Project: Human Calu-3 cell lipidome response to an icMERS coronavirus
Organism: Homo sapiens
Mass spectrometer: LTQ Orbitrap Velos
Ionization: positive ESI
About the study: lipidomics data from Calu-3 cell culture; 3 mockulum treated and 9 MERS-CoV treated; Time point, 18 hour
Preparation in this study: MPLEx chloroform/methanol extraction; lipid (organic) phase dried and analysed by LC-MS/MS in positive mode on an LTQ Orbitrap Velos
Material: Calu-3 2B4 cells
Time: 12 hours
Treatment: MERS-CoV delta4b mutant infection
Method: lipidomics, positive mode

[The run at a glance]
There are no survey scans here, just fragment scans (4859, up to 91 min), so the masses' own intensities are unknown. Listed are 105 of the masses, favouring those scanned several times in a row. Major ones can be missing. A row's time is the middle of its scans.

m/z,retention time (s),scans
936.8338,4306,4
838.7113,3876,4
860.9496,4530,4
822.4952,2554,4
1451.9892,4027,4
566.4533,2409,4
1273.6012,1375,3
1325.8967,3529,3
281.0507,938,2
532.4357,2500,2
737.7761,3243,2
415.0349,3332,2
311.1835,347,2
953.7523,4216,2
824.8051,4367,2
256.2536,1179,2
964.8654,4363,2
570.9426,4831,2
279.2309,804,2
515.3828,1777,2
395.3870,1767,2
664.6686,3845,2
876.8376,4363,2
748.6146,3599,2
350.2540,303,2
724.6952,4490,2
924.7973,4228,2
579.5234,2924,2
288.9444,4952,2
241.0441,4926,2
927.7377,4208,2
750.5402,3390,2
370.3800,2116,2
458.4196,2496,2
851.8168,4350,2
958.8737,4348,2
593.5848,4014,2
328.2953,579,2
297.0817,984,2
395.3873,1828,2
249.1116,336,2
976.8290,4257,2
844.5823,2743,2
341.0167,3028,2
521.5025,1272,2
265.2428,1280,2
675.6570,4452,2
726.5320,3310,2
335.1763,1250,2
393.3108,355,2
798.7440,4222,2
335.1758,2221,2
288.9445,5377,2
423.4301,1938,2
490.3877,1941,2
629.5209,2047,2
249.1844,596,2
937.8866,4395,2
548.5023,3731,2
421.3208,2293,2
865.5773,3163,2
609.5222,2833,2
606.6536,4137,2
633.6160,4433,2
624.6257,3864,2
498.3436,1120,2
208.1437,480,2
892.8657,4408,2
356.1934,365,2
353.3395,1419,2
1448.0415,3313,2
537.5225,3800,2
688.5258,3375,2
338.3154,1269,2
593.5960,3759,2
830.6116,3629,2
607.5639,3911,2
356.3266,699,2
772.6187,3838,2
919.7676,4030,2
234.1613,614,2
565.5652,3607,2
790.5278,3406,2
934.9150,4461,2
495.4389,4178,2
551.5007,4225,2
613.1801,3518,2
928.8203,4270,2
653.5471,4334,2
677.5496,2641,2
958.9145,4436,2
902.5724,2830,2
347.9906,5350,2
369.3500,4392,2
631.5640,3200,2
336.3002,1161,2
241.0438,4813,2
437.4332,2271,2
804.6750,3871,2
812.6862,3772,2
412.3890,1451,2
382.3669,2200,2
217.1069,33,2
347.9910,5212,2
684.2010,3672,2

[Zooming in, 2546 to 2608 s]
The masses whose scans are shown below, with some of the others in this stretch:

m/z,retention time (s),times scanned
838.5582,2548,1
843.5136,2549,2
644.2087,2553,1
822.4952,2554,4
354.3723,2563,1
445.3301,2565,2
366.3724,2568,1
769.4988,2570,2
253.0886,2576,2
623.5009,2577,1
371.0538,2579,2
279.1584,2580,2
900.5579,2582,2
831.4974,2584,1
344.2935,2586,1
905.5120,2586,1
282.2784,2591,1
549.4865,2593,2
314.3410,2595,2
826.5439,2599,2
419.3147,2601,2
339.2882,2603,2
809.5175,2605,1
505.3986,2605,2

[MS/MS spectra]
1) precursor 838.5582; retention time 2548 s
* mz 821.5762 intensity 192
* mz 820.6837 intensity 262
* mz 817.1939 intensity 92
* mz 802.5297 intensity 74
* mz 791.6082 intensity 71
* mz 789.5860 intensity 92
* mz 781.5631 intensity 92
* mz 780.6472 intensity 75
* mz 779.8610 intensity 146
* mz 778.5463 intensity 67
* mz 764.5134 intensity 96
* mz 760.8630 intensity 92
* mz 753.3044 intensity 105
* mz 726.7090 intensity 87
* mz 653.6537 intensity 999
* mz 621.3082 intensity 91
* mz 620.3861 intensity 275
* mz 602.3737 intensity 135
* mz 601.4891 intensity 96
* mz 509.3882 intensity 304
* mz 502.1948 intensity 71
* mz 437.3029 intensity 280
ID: Ion formula probably C46H81NO10P+. This scan alone may not settle the call. Much of the strong signal is not assigned to this ion.

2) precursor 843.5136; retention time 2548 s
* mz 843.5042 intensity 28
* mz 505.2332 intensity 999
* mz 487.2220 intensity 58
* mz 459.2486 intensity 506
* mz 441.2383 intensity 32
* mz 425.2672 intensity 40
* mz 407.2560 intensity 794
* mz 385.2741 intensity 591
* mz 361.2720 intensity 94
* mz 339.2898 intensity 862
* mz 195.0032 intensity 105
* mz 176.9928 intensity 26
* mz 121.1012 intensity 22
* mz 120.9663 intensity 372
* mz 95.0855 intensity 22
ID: Ion formula probably C46H77NaO10P+.
Peaks: m/z 487.2220 C25H37NaO6P+ | m/z 459.2486 C21H41NaO7P+ | m/z 385.2741 C25H37O3+ | m/z 361.2720 C21H38NaO3+ | m/z 339.2898 C21H39O3+ | m/z 195.0032 C3H9NaO6P+

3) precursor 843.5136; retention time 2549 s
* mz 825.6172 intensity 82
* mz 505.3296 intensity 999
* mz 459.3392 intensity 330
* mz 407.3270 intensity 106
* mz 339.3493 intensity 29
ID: Ion formula probably C46H77NaO10P+.

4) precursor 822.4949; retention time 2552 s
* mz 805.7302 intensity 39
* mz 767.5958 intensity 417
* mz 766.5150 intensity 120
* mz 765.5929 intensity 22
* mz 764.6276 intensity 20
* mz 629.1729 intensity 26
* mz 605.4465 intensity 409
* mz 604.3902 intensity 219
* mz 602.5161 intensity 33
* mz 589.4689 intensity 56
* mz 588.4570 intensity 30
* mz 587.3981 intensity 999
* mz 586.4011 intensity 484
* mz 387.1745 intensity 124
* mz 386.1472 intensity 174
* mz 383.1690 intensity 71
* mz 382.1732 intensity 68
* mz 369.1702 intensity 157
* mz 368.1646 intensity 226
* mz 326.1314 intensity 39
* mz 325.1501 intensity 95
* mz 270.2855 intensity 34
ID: Ion formula probably C44H72NO13+. This scan alone may not settle the call.
Peaks: m/z 605.4465 C39H59NO4+• | m/z 604.3902 C27H58NO13+ | m/z 589.4689 C33H65O8+ | m/z 587.3981 C28H59O12+ | m/z 387.1745 C29H23O+ | m/z 383.1690 C19H27O8+ | m/z 369.1702 C22H25O5+ | m/z 368.1646 C25H22NO2+ | m/z 325.1501 C13H25O9+

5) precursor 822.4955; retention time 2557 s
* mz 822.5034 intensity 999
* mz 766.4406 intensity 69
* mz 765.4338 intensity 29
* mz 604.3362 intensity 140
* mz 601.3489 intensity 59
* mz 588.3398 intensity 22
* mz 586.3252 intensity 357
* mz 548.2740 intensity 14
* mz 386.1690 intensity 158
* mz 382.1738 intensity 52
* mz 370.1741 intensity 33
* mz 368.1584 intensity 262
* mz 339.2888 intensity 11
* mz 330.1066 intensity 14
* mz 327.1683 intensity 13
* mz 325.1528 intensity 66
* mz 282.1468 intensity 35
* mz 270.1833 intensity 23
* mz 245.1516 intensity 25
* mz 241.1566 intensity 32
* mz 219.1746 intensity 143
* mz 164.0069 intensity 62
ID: C48H69N3NaO7+; most likely C48H69N3O7 as [M+Na]+. No structure assigned.
Ranked candidates for C48H69N3O7 [M+Na]+: CC(C)(C)c1cc(Cn2c(=O)n(Cc3cc(C(C)(C)C)c(O)c(C(C)(C)C)c3)c(=O)n(Cc3cc(C(C)(C)C)c(O)c(C(C)(C)CO)c3)c2=O)cc(C(C)(C)C)c1O (in silico) (0.07) | CC(C)(C)c1cc(Cn2c(=O)n(Cc3cc(C(C)(C)C)c(O)c(C(C)(C)C)c3)c(=O)n(C(O)c3cc(C(C)(C)C)c(O)c(C(C)(C)C)c3)c2=O)cc(C(C)(C)C)c1O (in silico) (0.04) | CC(C)(C)c1cc(Cn2c(=O)n(Cc3cc(C(C)(C)C)c(O)c(C(C)(C)C)c3)c(=O)n(Cc3cc(C(C)(C)C)c(O)c(C(C)(C)C)c3O)c2=O)cc(C(C)(C)C)c1O (in silico) (0.04) | none of these (0.85)
Peaks: m/z 822.5034 C48H69N3NaO7+ (precursor) | m/z 766.4406 C44H61N3NaO7+ loss of C4H8 | m/z 601.3489 C36H50NaO6+ | m/z 588.3398 C33H47N3NaO5+ | m/z 386.1690 C18H25N3NaO5+ | m/z 382.1738 C19H25N3NaO4+ | m/z 370.1741 C18H25N3NaO4+ | m/z 368.1584 C18H23N3NaO4+ | m/z 325.1528 C17H22N2NaO3+ | m/z 282.1468 C16H21NNaO2+ | m/z 270.1833 C16H25NNaO+ | m/z 245.1516 C14H22NaO2+ | m/z 241.1566 C15H22NaO+ | m/z 219.1746 C15H23O+ | m/z 164.0069 C4H3N3NaO3+

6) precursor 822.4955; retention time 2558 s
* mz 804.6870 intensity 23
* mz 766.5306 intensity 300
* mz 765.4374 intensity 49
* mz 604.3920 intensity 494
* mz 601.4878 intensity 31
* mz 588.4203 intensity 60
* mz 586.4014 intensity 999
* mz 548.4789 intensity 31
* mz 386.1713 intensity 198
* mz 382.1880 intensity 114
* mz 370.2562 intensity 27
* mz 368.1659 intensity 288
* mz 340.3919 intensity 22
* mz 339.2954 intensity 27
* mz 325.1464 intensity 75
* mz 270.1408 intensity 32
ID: Ion formula probably C44H72NO13+. This scan alone may not settle the call. Much of the strong signal is not assigned to this ion.

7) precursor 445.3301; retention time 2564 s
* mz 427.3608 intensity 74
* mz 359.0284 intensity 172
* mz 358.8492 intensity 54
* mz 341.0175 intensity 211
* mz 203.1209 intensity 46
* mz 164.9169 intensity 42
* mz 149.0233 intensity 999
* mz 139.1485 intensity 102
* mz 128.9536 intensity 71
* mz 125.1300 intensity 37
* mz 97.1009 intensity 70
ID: C28H45O4+; most likely C28H44O4 as [M+H]+. No structure assigned.
Ranked candidates for C28H44O4 [M+H]+: CCCCCCC=CCCOC(=O)c1ccccc1C(=O)OCCCCCCCCCC (in silico) (0.11) | none of these (0.89)
Peaks: m/z 149.0233 C8H5O3+ | m/z 139.1485 C10H19+ | m/z 97.1009 C7H13+

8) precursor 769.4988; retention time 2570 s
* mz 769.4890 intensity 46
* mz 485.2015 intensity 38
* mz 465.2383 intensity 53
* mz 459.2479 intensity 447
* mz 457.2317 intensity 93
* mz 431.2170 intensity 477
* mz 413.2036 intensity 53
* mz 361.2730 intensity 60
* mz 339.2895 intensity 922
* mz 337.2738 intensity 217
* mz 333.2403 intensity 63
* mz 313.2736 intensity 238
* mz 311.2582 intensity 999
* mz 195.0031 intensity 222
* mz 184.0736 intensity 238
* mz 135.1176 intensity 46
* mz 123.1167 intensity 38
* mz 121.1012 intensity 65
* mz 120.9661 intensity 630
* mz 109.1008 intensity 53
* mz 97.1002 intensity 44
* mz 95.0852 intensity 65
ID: Ion formula probably C40H75NaO10P+. Likely class: Glycerophospholipids.
Peaks: m/z 465.2383 C23H39NaO6P+ | m/z 459.2479 C21H41NaO7P+ | m/z 457.2317 C21H39NaO7P+ | m/z 431.2170 C19H37NaO7P+ | m/z 339.2895 C21H39O3+ | m/z 337.2738 C21H37O3+ | m/z 333.2403 C19H34NaO3+ | m/z 313.2736 C19H37O3+ | m/z 311.2582 C19H35O3+ | m/z 195.0031 C3H9NaO6P+ | m/z 135.1176 C10H15+ | m/z 121.1012 C9H13+ | m/z 109.1008 C8H13+ | m/z 95.0852 C7H11+

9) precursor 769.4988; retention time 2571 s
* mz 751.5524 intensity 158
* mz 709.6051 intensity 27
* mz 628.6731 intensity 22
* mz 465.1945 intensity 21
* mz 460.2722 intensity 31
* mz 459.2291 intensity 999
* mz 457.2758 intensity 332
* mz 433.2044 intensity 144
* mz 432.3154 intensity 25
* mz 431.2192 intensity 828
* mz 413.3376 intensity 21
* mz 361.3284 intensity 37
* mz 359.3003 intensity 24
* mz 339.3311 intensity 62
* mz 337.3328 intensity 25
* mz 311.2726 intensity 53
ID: Ion formula probably C40H75NaO10P+. This ion alone may not settle the call.

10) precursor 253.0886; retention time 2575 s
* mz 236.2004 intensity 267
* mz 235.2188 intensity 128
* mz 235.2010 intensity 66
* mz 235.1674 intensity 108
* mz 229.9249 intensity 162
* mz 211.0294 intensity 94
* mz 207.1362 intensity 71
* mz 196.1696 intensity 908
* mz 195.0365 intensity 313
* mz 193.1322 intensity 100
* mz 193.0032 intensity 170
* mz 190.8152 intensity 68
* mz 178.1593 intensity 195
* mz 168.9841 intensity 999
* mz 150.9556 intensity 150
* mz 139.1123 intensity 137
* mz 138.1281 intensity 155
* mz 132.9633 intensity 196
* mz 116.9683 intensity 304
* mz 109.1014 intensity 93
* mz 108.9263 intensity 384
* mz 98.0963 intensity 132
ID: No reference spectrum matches. Formula: undetermined. Small ions: 139.1123 C9H15O+, 109.1014 C8H13+.

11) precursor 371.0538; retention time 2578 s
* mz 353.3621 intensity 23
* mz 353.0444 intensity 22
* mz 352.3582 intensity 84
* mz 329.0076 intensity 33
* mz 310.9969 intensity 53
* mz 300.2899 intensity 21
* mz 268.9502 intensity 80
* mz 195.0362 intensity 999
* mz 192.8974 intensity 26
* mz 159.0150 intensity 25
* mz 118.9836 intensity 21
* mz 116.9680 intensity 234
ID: Reads as metal adduct ion.

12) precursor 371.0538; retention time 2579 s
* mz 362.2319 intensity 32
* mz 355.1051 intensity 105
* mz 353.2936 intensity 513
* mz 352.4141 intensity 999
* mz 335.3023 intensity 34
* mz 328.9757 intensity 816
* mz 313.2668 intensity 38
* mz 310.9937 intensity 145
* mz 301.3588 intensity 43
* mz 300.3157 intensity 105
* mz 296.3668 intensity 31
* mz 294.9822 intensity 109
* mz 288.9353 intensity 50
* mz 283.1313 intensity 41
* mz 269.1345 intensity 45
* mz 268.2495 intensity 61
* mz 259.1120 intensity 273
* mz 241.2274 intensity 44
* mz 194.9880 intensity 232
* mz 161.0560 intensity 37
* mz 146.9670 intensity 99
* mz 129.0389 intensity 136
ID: Reads as metal adduct ion. This scan alone may not settle the call.

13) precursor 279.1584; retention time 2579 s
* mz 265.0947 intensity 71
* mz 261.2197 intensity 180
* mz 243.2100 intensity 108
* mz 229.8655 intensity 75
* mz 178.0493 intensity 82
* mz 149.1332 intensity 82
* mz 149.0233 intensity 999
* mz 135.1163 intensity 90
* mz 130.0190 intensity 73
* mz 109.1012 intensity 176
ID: C16H23O4+; most likely C16H22O4 as [M+H]+. No structure assigned. Likely class: Benzene and substituted derivatives.
Peaks: m/z 149.1332 C11H17+ loss of C5H6O4 | m/z 149.0233 C8H5O3+ loss of C8H18O | m/z 135.1163 C10H15+ loss of C6H8O4 | m/z 109.1012 C8H13+ loss of C8H10O4

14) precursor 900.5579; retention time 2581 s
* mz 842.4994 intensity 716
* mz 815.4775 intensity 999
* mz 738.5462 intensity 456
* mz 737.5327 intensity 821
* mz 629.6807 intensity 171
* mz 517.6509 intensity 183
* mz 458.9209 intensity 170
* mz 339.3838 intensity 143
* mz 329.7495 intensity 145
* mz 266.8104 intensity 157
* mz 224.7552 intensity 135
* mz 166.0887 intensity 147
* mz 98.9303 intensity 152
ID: The ion is C47H83NO13P+. This ion alone may not settle the call.

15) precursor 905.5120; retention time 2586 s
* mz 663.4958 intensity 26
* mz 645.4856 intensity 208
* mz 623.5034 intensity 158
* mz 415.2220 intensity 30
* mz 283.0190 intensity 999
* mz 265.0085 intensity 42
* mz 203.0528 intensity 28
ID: Lipid PI 38:6 (C47H79O13P, [M+Na]+); chains and positions are not fixed.
Peaks: m/z 283.0190 C6H13NaO9P+ | m/z 265.0085 C6H11NaO8P+

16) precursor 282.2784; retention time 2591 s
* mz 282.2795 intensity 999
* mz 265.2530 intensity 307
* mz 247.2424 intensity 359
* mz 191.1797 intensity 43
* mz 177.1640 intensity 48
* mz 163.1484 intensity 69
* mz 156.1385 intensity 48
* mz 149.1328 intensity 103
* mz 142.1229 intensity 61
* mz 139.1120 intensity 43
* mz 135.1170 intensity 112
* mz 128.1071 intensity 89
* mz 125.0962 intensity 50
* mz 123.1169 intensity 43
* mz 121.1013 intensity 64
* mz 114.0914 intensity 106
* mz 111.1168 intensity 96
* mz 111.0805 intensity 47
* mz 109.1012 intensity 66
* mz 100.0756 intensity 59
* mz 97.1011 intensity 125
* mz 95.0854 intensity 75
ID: FA 18:1 amide, C18H35NO, [M+H]+ (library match). Compound class: fatty acid amide.
Peaks: m/z 282.2795 C18H36NO+ (precursor) | m/z 265.2530 C18H33O+ loss of NH3 | m/z 247.2424 C18H31+ loss of H2O + NH3 | m/z 156.1385 C9H18NO+ loss of C9H18 | m/z 149.1328 C11H17+ | m/z 142.1229 C8H16NO+ loss of C10H20 | m/z 139.1120 C9H15O+ loss of C9H21N | m/z 135.1170 C10H15+ | m/z 128.1071 C7H14NO+ loss of C11H22 | m/z 125.0962 C8H13O+ loss of C10H23N | m/z 123.1169 C9H15+ loss of C9H21NO | m/z 121.1013 C9H13+ | m/z 114.0914 C6H12NO+ loss of C12H24 | m/z 111.1168 C8H15+ loss of C10H21NO | m/z 111.0805 C7H11O+ loss of C11H25N | m/z 109.1012 C8H13+ loss of C10H23NO | m/z 100.0756 C5H10NO+ loss of C13H26 | m/z 97.1011 C7H13+ loss of C11H23NO | m/z 95.0854 C7H11+ loss of C11H25NO

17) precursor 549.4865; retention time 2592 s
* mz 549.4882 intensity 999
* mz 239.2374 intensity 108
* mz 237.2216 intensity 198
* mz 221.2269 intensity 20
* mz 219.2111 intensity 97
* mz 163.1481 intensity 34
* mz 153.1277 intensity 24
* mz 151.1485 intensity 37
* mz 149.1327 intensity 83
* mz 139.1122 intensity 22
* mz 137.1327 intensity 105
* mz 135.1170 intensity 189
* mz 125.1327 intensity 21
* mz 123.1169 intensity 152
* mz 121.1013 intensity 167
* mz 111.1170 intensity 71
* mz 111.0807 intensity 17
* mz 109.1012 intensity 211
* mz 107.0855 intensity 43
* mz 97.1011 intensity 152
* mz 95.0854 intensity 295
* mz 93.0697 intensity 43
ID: C35H65O4+; most likely C35H66O5 as [M+H-H2O]+. No structure assigned. Likely class: Glycerolipids.
Peaks: m/z 549.4882 C35H65O4+ (precursor) | m/z 239.2374 C16H31O+ | m/z 237.2216 C16H29O+ | m/z 221.2269 C16H29+ | m/z 219.2111 C16H27+ | m/z 163.1481 C12H19+ | m/z 153.1277 C10H17O+ | m/z 151.1485 C11H19+ | m/z 149.1327 C11H17+ | m/z 139.1122 C9H15O+ | m/z 137.1327 C10H17+ | m/z 135.1170 C10H15+ | m/z 125.1327 C9H17+ | m/z 123.1169 C9H15+ | m/z 121.1013 C9H13+ | m/z 111.1170 C8H15+ | m/z 111.0807 C7H11O+ | m/z 109.1012 C8H13+ | m/z 107.0855 C8H11+ | m/z 97.1011 C7H13+ | m/z 95.0854 C7H11+ | m/z 93.0697 C7H9+

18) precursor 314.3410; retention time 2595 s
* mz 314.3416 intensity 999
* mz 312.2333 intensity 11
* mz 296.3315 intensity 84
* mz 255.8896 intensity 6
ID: The ion is C20H44NO+.
Ranked candidates for C20H43NO [M+H]+: Paecilaminol, CCC(C)CC(C)CCCCCCCCCCC(O)C(C)N (0.13) | none of these (0.87)
Peaks: m/z 314.3416 C20H44NO+ (precursor) | m/z 296.3315 C20H42N+ loss of H2O

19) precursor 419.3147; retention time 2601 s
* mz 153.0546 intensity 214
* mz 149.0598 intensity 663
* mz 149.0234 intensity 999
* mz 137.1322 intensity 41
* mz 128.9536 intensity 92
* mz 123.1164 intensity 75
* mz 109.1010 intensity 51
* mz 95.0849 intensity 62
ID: The ion is C26H43O4+. Likely class: Benzene and substituted derivatives.
Peaks: m/z 153.0546 C8H9O3+ | m/z 149.0598 C9H9O2+ | m/z 149.0234 C8H5O3+ | m/z 137.1322 C10H17+ | m/z 123.1164 C9H15+ | m/z 109.1010 C8H13+ | m/z 95.0849 C7H11+

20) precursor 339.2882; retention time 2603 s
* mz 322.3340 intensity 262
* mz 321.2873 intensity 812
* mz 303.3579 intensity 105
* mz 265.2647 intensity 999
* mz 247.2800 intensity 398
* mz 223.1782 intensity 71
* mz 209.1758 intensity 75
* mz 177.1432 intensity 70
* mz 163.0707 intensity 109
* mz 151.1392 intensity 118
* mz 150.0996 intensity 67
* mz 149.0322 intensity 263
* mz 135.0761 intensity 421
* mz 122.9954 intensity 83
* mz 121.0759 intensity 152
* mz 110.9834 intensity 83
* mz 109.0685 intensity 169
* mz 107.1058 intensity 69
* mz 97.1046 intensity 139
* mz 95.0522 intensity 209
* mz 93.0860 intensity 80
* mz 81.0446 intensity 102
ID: The ion is C21H39O3+. This scan alone may not settle the call. Much of the strong signal is not assigned to this ion.

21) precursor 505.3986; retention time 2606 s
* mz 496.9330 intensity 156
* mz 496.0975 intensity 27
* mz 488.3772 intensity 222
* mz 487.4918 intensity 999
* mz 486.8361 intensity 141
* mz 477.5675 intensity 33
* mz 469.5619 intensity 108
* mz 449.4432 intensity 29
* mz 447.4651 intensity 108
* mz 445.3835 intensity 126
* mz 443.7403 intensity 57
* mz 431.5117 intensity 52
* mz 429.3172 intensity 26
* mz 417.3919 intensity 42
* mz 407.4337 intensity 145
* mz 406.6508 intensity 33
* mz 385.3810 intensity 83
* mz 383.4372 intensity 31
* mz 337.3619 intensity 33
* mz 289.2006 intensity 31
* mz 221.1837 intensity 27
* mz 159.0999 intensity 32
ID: Ion formula probably C30H53N2O4+. This scan alone may not settle the call. Much of the strong signal is not assigned to this ion.

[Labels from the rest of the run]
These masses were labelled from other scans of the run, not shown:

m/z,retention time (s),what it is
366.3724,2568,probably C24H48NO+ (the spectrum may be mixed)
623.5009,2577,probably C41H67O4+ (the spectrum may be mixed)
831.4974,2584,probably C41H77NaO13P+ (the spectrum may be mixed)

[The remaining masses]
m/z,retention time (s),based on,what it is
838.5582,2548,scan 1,tentatively C46H81NO10P+ (the spectrum may be mixed)
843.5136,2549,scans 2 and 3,tentatively C46H77NaO10P+
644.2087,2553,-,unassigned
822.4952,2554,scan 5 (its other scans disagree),probably C48H69N3O7 [M+Na]+
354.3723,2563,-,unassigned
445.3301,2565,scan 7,probably C28H44O4 [M+H]+
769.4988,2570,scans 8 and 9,tentatively C40H75NaO10P+
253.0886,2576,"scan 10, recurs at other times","unassigned (perhaps background, or a peak's tail)"
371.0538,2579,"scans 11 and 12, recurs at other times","probably a metal adduct ion (perhaps background, or a peak's tail)"
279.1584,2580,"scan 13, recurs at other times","probably C16H22O4 [M+H]+ (perhaps background, or a peak's tail)"
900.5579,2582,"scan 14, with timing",probably [M+NH4]+ of the molecule that gives 905.5120 (PI 38:6)
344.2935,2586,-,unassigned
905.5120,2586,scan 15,"PI 38:6, C47H79O13P [M+Na]+"
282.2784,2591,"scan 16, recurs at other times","putatively FA 18:1 amide, C18H35NO [M+H]+, usually a lab contaminant (perhaps background, or a peak's tail)"
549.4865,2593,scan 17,probably C35H66O5 [M+H-H2O]+
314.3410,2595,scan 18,C20H44NO+
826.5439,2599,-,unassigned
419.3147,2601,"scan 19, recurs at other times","C26H43O4+ (perhaps background, or a peak's tail)"
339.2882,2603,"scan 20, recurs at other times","probably C21H39O3+ (the spectrum may be mixed) (perhaps background, or a peak's tail)"
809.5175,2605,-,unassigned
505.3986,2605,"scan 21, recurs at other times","tentatively C30H53N2O4+ (the spectrum may be mixed) (perhaps background, or a peak's tail)"

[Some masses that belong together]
- At 2586 s, 2 masses probably come from one molecule, PI 38:6 (C47H79O13P): 905.5120 [M+Na]+ and 900.5579 [M+NH4]+.